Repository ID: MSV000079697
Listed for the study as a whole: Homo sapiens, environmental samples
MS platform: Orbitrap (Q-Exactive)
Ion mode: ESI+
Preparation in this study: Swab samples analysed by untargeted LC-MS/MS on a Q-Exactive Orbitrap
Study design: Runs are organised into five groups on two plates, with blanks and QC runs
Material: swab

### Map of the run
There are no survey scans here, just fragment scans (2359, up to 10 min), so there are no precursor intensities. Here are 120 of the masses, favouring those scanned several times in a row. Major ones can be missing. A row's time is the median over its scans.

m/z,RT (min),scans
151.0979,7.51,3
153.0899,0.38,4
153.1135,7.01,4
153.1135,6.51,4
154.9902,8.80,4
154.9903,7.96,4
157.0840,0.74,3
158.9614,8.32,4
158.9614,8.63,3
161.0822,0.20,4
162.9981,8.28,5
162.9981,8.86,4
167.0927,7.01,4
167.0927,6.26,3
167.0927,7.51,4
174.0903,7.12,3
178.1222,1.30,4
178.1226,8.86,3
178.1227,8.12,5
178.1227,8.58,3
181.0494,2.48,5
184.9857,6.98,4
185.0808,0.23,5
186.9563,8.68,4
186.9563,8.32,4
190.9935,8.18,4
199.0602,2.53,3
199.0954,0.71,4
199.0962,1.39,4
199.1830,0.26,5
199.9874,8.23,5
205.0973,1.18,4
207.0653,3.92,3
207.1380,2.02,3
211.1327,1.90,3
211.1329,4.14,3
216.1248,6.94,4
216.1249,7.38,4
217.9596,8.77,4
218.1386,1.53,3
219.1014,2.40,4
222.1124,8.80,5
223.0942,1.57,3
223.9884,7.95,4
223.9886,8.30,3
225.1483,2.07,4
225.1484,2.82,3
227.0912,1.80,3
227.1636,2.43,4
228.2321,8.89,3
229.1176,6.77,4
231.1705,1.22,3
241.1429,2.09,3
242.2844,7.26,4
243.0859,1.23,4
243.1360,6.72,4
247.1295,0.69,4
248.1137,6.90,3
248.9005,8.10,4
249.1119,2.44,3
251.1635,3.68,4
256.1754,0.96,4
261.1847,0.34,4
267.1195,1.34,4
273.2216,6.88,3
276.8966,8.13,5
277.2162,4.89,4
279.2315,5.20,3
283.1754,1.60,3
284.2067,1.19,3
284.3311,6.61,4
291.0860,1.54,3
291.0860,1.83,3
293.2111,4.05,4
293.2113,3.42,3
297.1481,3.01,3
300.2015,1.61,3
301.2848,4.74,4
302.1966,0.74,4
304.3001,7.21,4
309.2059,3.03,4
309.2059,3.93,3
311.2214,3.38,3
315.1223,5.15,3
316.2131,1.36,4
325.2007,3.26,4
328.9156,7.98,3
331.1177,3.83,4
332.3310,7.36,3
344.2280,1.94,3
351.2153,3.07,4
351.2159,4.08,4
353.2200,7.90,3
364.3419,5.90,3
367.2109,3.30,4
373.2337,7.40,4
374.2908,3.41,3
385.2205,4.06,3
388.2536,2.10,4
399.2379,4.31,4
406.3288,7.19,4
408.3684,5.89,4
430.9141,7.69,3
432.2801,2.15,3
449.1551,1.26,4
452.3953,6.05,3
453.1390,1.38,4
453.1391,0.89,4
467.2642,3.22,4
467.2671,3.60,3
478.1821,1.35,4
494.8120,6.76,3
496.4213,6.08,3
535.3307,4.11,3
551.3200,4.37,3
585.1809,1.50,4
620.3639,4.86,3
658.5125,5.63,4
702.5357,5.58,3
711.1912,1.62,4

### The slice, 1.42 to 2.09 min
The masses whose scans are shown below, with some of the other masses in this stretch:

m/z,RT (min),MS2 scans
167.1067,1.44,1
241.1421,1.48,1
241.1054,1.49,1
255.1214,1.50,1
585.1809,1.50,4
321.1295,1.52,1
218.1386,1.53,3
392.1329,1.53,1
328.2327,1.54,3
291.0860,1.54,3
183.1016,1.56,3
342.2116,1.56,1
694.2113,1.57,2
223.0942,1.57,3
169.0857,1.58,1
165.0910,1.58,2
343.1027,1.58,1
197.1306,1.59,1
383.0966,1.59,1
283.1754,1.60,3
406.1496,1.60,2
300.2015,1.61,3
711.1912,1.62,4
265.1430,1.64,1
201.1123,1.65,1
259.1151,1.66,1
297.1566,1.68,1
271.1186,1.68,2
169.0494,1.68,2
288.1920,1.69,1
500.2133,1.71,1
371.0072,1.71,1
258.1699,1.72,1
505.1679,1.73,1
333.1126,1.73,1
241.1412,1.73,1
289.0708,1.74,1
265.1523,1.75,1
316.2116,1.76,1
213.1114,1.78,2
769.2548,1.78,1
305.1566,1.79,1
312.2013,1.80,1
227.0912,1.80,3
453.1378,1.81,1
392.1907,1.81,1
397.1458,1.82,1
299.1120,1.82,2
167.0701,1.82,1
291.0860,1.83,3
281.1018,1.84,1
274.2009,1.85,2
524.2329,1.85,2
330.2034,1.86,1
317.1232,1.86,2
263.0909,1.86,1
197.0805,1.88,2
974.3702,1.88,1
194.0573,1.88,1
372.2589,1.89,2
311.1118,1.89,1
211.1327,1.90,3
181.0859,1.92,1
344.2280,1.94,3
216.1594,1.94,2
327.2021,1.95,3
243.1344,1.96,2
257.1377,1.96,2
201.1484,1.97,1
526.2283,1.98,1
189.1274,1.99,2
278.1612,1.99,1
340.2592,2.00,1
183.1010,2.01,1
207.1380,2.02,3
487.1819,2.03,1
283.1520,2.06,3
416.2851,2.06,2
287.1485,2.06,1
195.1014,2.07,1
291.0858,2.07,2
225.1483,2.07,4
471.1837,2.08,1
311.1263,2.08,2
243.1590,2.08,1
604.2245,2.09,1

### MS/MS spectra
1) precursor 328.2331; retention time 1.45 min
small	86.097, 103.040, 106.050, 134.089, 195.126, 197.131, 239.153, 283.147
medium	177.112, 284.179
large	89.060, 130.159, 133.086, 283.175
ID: Best ion formula, uncertain: C14H34NO7+. Class: Organooxygen compounds. A better scan would help confirm this.
Peak assignments: 283.175 C12H27O7+ loss of C2H7N; 177.112 C8H17O4+; 133.086 C6H13O3+; 89.060 C4H9O2+

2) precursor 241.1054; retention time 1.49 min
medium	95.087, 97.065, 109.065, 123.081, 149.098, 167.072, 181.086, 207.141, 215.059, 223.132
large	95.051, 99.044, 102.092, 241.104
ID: By mass alone: 109.065 C7H9O+, 102.092 C5H12NO+, 99.044 C5H7O2+, 97.065 C6H9O+. No confident formula. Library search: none.

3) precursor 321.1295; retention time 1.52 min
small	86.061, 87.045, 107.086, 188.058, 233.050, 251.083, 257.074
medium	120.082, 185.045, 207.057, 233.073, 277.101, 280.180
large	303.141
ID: No confident formula. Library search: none.

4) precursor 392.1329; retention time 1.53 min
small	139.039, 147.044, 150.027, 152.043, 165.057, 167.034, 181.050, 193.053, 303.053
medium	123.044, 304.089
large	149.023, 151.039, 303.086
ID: Likely formula C19H18O8 ([M+NH4]+, ion C19H22NO8+).
Peak assignments: 303.086 C16H15O6+ loss of C3H7NO2; 181.050 C9H9O4+; 167.034 C8H7O4+; 151.039 C8H7O3+; 149.023 C8H5O3+; 147.044 C9H7O2+; 139.039 C7H7O3+; 123.044 C7H7O2+

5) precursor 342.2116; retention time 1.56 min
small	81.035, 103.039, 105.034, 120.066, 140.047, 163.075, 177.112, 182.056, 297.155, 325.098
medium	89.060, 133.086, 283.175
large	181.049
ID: Best ion formula, uncertain: C14H32NO8+.
Peak assignments: 297.155 C12H25O8+ loss of C2H7N; 283.175 C12H27O7+ loss of C2H5NO; 181.049 C9H9O4+; 177.112 C8H17O4+; 163.075 C10H11O2+; 133.086 C6H13O3+; 105.034 C7H5O+; 103.039 C4H7O3+; 89.060 C4H9O2+

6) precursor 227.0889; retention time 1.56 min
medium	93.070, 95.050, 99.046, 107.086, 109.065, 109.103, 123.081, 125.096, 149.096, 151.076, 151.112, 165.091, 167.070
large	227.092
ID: No confident formula. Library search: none.

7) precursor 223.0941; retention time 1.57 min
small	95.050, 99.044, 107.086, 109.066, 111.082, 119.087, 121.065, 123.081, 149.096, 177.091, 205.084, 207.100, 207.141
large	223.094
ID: Best ion formula, uncertain: C10H16NaO4+.

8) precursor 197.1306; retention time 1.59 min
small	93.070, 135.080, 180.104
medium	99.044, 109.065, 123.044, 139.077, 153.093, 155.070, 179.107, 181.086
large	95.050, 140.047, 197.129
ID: Best ion formula, uncertain: C10H17N2O2+.

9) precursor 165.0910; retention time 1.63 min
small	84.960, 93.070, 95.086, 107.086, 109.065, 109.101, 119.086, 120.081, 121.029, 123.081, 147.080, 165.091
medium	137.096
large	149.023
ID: Neutral losses: CO to 137.096. By mass alone: 120.081 C8H10N+, 119.086 C9H11+. No confident formula. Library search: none.

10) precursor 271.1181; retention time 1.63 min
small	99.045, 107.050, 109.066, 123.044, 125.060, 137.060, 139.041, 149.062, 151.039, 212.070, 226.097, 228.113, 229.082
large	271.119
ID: Neutral losses: HNCO to 228.113, CH3NO to 226.097, C6H10O4 to 125.060, C6H10O5 to 109.066. By mass alone: 125.060 C7H9O2+, 123.044 C7H7O2+, 107.050 C7H7O+, 99.045 C5H7O2+. No confident formula. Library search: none.

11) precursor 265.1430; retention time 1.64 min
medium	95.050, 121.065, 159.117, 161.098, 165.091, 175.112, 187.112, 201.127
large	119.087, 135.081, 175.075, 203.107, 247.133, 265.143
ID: Neutral losses: H2O to 247.133, CH2O2 + H2O to 201.127. Candidate ion formulas, none certain: C15H21O4+, score 0.84. Assuming C15H21O4+: fragment formulas: 247.133 C15H19O3+, 203.107 C13H15O2+, 201.127 C14H17O+, 187.112 C13H15O+, 175.112 C12H15O+, 175.075 C11H11O2+, 165.091 C10H13O2+, 159.117 C12H15+, 135.081 C9H11O+, 121.065 C8H9O+, 95.050 C6H7O+. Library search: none. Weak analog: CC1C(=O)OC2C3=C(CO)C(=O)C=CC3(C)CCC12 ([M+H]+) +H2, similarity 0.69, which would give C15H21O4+.

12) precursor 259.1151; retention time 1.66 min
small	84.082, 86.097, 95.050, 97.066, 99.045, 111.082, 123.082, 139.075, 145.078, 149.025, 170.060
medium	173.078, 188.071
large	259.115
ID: By mass alone: 95.050 C6H7O+. No confident formula. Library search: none.

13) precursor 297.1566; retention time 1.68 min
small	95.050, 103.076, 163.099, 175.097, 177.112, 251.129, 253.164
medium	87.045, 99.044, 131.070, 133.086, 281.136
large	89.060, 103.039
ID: Likely magnesium adduct ion: MgC17H23NO2+.

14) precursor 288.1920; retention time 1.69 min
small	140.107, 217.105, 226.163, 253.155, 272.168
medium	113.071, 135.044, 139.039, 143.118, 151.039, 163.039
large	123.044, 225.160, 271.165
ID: Likely formula C13H25N3O4 ([M+H]+, ion C13H26N3O4+).
Possible structures for C13H25N3O4 [M+H]+ (probability): 0.10 Citrulline-C7:0, CCCCCCC(=O)NC(CCCNC(N)=O)C(=O)O (in silico); 0.90 something else
Peak assignments: 271.165 C13H23N2O4+ loss of NH3; 253.155 C13H21N2O3+ loss of H2O + NH3; 225.160 C12H21N2O2+ loss of CH5NO2; 151.039 C8H7O3+; 143.118 C7H15N2O+; 140.107 C8H14NO+; 139.039 C7H7O3+; 135.044 C8H7O2+; 123.044 C7H7O2+; 113.071 C5H9N2O+

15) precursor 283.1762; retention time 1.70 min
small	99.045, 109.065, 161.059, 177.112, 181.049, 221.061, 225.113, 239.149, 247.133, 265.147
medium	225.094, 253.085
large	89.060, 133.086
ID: [M+H]+ of C12H26O7, probably Hexaethylene glycol, OCCOCCOCCOCCOCCOCCO.
Possible structures for C12H26O7 [M+H]+ (probability): 0.82 Hexaethylene glycol, OCCOCCOCCOCCOCCOCCO; 0.18 something else
Peak assignments: 239.149 C10H23O6+ loss of C2H4O; 177.112 C8H17O4+; 133.086 C6H13O3+; 109.065 C7H9O+; 89.060 C4H9O2+

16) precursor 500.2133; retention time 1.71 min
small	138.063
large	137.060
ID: Likely formula C23H30O11 ([M+NH4]+, ion C23H34NO11+).
Possible structures for C23H30O11 [M+NH4]+ (probability): 0.12 Hovetrichoside A, COc1cc(C(CO)C(OC2OC(CO)C(O)C(O)C2O)c2ccc(O)c(OC)c2)ccc1O; 0.11 COc1cc(C(CO)C(O)c2ccc(OC3OC(CO)C(O)C(O)C3O)c(OC)c2)ccc1O; 0.77 something else
Peak assignments: 137.060 C8H9O2+

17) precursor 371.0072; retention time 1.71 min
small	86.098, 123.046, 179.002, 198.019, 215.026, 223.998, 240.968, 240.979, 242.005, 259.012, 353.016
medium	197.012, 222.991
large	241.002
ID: Reads as metal adduct ion.

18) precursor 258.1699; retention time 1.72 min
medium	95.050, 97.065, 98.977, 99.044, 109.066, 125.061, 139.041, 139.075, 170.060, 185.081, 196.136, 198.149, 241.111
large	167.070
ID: Composition C13H24NO4+; not identified further. A better scan would help confirm this. Much of the strong signal is not assigned to this ion.

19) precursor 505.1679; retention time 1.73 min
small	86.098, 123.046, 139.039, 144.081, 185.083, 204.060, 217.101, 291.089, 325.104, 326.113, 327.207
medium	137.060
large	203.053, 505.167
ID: Comes out with scan 16, and together they fit one molecule, C23H30O11, as [M+NH4]+ there and [M+Na]+ here. [M+Na]+ of C23H30O11; a weak lead is Hovetrichoside A, COc1cc(C(CO)C(OC2OC(CO)C(O)C(O)C2O)c2ccc(O)c(OC)c2)ccc1O or something close to it. Class: Stilbenes.
Peak assignments: 505.167 precursor; 325.104 C17H18NaO5+; 217.101 C17H13+; 203.053 C6H12NaO6+; 139.039 C7H7O3+; 137.060 C8H9O2+

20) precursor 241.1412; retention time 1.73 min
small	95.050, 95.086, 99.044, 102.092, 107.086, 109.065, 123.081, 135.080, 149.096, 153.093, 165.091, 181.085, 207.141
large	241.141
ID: Best ion formula, uncertain: C11H22NaO4+. A better scan would help confirm this.

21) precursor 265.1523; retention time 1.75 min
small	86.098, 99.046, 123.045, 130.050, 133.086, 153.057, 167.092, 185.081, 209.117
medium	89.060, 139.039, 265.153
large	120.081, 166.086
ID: By mass alone: 133.086 C6H13O3+, 130.050 C5H8NO3+, 89.060 C4H9O2+. No confident formula. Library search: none.

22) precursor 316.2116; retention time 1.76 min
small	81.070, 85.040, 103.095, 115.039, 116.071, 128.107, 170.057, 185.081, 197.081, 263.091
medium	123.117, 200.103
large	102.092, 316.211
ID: Likely formula C16H29NO5 ([M+H]+, ion C16H30NO5+).
Possible structures for C16H29NO5 [M+H]+ (probability): 0.13 COC(=O)CCC(=O)OCCN1C(C)(C)CC(O)CC1(C)C; 0.87 something else
Peak assignments: 316.211 precursor; 185.081 C9H13O4+; 128.107 C7H14NO+; 123.117 C9H15+; 116.071 C5H10NO2+; 115.039 C5H7O3+; 102.092 C5H12NO+; 81.070 C6H9+

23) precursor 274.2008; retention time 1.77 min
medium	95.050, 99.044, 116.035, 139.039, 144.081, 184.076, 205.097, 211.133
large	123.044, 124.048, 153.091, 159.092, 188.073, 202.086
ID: Best ion formula, uncertain: C14H28NO4+. A better scan would help confirm this. Much of the strong signal is not assigned to this ion.

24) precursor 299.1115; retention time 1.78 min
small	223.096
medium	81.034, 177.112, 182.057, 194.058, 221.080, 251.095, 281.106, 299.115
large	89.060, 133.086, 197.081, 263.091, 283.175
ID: Composition C14H19O7+; not identified further. A better scan would help confirm this.
Peak assignments: 299.115 precursor; 263.091 C14H15O5+ loss of 2 H2O; 223.096 C12H15O4+ loss of C2H4O3; 221.080 C12H13O4+ loss of C2H6O3; 197.081 C10H13O4+; 194.058 C10H10O4+•; 182.057 C9H10O4+•; 133.086 C6H13O3+; 89.060 C4H9O2+; 81.034 C5H5O+

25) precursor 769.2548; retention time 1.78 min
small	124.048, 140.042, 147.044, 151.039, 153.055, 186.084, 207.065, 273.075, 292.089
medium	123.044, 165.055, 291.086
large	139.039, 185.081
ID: Best ion formula, uncertain: C35H45O19+.
Peak assignments: 291.086 C15H15O6+; 207.065 C11H11O4+; 185.081 C9H13O4+; 165.055 C9H9O3+; 153.055 C8H9O3+; 151.039 C8H7O3+; 147.044 C9H7O2+; 139.039 C7H7O3+; 123.044 C7H7O2+

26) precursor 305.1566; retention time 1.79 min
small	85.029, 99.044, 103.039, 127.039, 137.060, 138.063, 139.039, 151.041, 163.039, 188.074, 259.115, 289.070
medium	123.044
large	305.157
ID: Tentatively Hexaethylene glycol, OCCOCCOCCOCCOCCOCCO (C12H26O7, [M+Na]+). Another ion of the same compound would help confirm this.
Peak assignments: 305.157 precursor; 259.115 C10H20NaO6+ loss of C2H6O; 139.039 C7H7O3+; 137.060 C8H9O2+; 127.039 C6H7O3+; 123.044 C7H7O2+; 103.039 C4H7O3+; 99.044 C5H7O2+; 85.029 C4H5O2+

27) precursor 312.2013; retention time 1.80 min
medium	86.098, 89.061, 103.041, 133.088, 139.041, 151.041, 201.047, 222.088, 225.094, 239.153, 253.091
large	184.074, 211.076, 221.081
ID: No confident formula. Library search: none.

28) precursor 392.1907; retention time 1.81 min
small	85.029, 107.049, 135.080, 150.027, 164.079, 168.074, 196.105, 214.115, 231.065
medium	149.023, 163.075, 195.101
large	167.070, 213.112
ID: [M+NH4]+ of C17H26O9; a weak lead is Dihydrosyringin, COc1cc(CCCO)cc(OC)c1OC1OC(CO)C(O)C(O)C1O or something close to it.
Peak assignments: 213.112 C11H17O4+; 195.101 C11H15O3+; 167.070 C9H11O3+; 163.075 C10H11O2+; 149.023 C8H5O3+; 135.080 C9H11O+; 107.049 C7H7O+

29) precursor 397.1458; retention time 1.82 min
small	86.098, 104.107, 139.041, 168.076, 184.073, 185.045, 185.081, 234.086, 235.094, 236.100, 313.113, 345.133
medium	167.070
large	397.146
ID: Comes out with scan 28, and together they fit one molecule, C17H26O9, as [M+NH4]+ there and [M+Na]+ here. The ion is then C17H26NaO9+.
Possible structures for C17H26O9 [M+Na]+ (probability): 0.25 Dihydrosyringin, COc1cc(CCCO)cc(OC)c1OC1OC(CO)C(O)C(O)C1O; 0.75 something else
Peak assignments: 397.146 precursor; 235.094 C11H16NaO4+; 234.086 C11H15NaO4+•; 185.081 C9H13O4+; 185.045 C8H9O5+; 167.070 C9H11O3+

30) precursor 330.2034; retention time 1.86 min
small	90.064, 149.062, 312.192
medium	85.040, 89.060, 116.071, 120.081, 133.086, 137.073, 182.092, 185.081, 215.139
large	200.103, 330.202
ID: Best ion formula, uncertain: C15H28N3O5+. A better scan would help confirm this.
Peak assignments: 330.202 precursor; 312.192 C15H26N3O4+ loss of H2O; 215.139 C10H19N2O3+; 200.103 C8H14N3O3+; 185.081 C9H13O4+; 182.092 C8H12N3O2+; 133.086 C6H13O3+; 120.081 C8H10N+; 116.071 C5H10NO2+; 89.060 C4H9O2+; 85.040 C3H5N2O+

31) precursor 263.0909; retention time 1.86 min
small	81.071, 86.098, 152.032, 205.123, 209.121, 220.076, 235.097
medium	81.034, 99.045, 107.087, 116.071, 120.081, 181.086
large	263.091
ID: Neutral losses: CO to 235.097. By mass alone: 120.081 C8H10N+, 116.071 C5H10NO2+, 99.045 C5H7O2+, 81.071 C6H9+, 81.034 C5H5O+. No confident formula. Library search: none.

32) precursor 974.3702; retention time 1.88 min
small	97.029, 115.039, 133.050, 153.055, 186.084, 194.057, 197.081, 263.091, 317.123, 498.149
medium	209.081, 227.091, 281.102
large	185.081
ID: Best ion formula, uncertain: C40H64NO26+.
Peak assignments: 498.149 C36H20NO2+; 317.123 C14H21O8+; 281.102 C14H17O6+; 263.091 C14H15O5+; 227.091 C11H15O5+; 209.081 C11H13O4+; 197.081 C10H13O4+; 185.081 C9H13O4+; 153.055 C8H9O3+; 133.050 C5H9O4+; 115.039 C5H7O3+; 97.029 C5H5O2+

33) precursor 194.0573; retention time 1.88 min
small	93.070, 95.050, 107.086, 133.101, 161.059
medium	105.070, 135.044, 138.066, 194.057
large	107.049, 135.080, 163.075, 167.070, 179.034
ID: By mass alone: 138.066 C6H8N3O+, 95.050 C6H7O+. No confident formula. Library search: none.

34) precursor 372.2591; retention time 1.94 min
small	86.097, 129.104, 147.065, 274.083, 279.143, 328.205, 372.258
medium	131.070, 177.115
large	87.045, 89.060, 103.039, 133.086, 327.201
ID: Best ion formula, uncertain: C16H38NO8+. Class: Organooxygen compounds.
Peak assignments: 372.258 precursor; 327.201 C14H31O8+ loss of C2H7N; 177.115 C11H15NO+•; 147.065 C6H11O4+; 133.086 C6H13O3+; 131.070 C6H11O3+; 103.039 C4H7O3+; 89.060 C4H9O2+; 87.045 C4H7O2+

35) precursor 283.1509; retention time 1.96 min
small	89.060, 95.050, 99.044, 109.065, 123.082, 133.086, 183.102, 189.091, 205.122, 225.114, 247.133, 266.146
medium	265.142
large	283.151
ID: Neutral losses: H2O to 265.142. By mass alone: 133.086 C6H13O3+, 99.044 C5H7O2+, 89.060 C4H9O2+. No confident formula. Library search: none.

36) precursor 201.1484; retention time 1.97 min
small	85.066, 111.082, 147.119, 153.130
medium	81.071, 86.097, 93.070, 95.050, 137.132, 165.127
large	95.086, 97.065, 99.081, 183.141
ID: Neutral losses: 2 H2O to 165.127, CH2O2 + H2O to 137.132. By mass alone: 137.132 C10H17+, 99.081 C6H11O+, 97.065 C6H9O+, 95.086 C7H11+, 81.071 C6H9+. No confident formula. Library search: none.

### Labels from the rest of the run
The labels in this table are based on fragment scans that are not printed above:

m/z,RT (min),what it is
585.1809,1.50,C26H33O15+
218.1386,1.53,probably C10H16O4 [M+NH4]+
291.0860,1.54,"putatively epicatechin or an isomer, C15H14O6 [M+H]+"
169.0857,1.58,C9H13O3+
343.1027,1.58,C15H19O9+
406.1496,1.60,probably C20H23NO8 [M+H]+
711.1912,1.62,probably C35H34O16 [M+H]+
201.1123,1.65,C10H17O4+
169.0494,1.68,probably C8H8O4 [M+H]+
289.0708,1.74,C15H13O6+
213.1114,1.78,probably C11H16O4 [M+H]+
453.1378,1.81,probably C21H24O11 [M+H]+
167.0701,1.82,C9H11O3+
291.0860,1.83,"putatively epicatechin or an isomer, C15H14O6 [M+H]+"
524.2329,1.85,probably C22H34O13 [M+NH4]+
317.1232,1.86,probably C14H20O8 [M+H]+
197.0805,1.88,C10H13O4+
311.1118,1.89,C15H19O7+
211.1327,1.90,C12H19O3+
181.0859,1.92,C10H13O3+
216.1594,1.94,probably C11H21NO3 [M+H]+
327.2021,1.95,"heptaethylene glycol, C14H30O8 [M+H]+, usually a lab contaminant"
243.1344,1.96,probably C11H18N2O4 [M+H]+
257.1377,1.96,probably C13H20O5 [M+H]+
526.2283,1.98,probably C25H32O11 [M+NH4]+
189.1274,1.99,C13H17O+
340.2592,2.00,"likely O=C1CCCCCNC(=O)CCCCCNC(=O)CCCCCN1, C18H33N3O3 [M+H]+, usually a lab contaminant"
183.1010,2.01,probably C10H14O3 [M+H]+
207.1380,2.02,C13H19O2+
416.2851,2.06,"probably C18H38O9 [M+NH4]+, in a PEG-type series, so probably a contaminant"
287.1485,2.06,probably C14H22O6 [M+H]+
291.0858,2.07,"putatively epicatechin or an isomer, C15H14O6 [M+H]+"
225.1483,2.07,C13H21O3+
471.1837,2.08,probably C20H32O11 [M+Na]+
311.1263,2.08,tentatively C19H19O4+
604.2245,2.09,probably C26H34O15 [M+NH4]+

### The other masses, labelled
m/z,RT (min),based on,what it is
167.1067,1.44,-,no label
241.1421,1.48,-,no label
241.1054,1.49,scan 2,no label
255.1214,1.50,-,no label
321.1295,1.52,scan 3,no label
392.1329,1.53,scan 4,probably C19H18O8 [M+NH4]+
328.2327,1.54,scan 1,tentatively C14H34NO7+
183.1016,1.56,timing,probably [M+H-H2O]+ of the molecule that gives 218.1386 (C10H16O4)
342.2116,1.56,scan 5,tentatively C14H32NO8+
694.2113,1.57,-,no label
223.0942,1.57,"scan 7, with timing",probably [M+Na]+ of the molecule that gives 218.1386 (C10H16O4)
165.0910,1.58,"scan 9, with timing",probably [M+H-2H2O]+ of the molecule that gives 218.1386 (C10H16O4)
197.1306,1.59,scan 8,tentatively C10H17N2O2+
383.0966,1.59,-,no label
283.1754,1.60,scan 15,"likely Hexaethylene glycol, C12H26O7 [M+H]+, usually a lab contaminant"
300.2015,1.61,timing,"probably [M+NH4]+ of the molecule that gives 283.1754 (likely Hexaethylene glycol), usually a lab contaminant"
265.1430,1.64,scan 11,no label
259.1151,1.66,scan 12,no label
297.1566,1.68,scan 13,probably a magnesium adduct ion
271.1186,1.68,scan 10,no label
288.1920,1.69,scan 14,probably C13H25N3O4 [M+H]+
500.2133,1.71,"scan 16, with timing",probably [M+NH4]+ of the molecule that gives 505.1679 (tentatively Hovetrichoside A or an isomer)
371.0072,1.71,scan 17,probably a metal adduct ion
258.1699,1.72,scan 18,probably C13H24NO4+ (the spectrum may be mixed)
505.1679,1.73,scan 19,"tentatively Hovetrichoside A or an isomer, C23H30O11 [M+Na]+"
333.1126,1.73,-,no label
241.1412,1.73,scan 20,tentatively C11H22NaO4+
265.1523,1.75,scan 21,no label
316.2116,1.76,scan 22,probably C16H29NO5 [M+H]+
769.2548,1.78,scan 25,tentatively C35H45O19+
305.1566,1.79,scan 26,"tentatively Hexaethylene glycol, C12H26O7 [M+Na]+, usually a lab contaminant"
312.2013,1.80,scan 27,no label
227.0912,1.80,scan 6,no label
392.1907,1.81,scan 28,"tentatively Dihydrosyringin or an isomer, C17H26O9 [M+NH4]+"
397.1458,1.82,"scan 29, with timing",probably [M+Na]+ of the molecule that gives 392.1907 (tentatively Dihydrosyringin or an isomer)
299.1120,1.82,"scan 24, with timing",probably [M+H-H2O]+ of the molecule that gives 317.1232 (C14H20O8)
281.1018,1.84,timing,probably [M+H-2H2O]+ of the molecule that gives 317.1232 (C14H20O8)
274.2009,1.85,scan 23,tentatively C14H28NO4+ (the spectrum may be mixed)
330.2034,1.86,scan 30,tentatively C15H28N3O5+
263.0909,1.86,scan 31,no label
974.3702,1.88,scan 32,tentatively C40H64NO26+
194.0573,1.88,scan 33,no label
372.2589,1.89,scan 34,"tentatively C16H38NO8+, in a PEG-type series, so probably a contaminant"
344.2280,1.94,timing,"probably [M+NH4]+ of the molecule that gives 327.2021 (heptaethylene glycol), usually a lab contaminant"
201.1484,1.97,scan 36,no label
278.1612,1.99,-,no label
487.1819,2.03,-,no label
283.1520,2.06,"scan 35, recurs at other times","no label (perhaps background, or a peak's tail)"
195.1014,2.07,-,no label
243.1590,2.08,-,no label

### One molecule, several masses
- At 1.53 min, 4 masses probably come from one molecule, C10H16O4: 218.1386 [M+NH4]+, 223.0942 [M+Na]+, 183.1016 [M+H-H2O]+ and 165.0910 [M+H-2H2O]+.
- At 1.60 min, 2 masses probably come from one molecule, likely Hexaethylene glycol (C12H26O7), usually a lab contaminant: 283.1754 [M+H]+ and 300.2015 [M+NH4]+.
- At 1.73 min, 2 masses probably come from one molecule, tentatively Hovetrichoside A or an isomer (C23H30O11): 505.1679 [M+Na]+ and 500.2133 [M+NH4]+.
- At 1.81 min, 2 masses probably come from one molecule, tentatively Dihydrosyringin or an isomer (C17H26O9): 392.1907 [M+NH4]+ and 397.1458 [M+Na]+.
- At 1.86 min, 3 masses probably come from one molecule, C14H20O8: 317.1232 [M+H]+, 299.1120 [M+H-H2O]+ and 281.1018 [M+H-2H2O]+.
- At 1.95 min, 2 masses probably come from one molecule, heptaethylene glycol (C14H30O8), usually a lab contaminant: 327.2021 [M+H]+ and 344.2280 [M+NH4]+.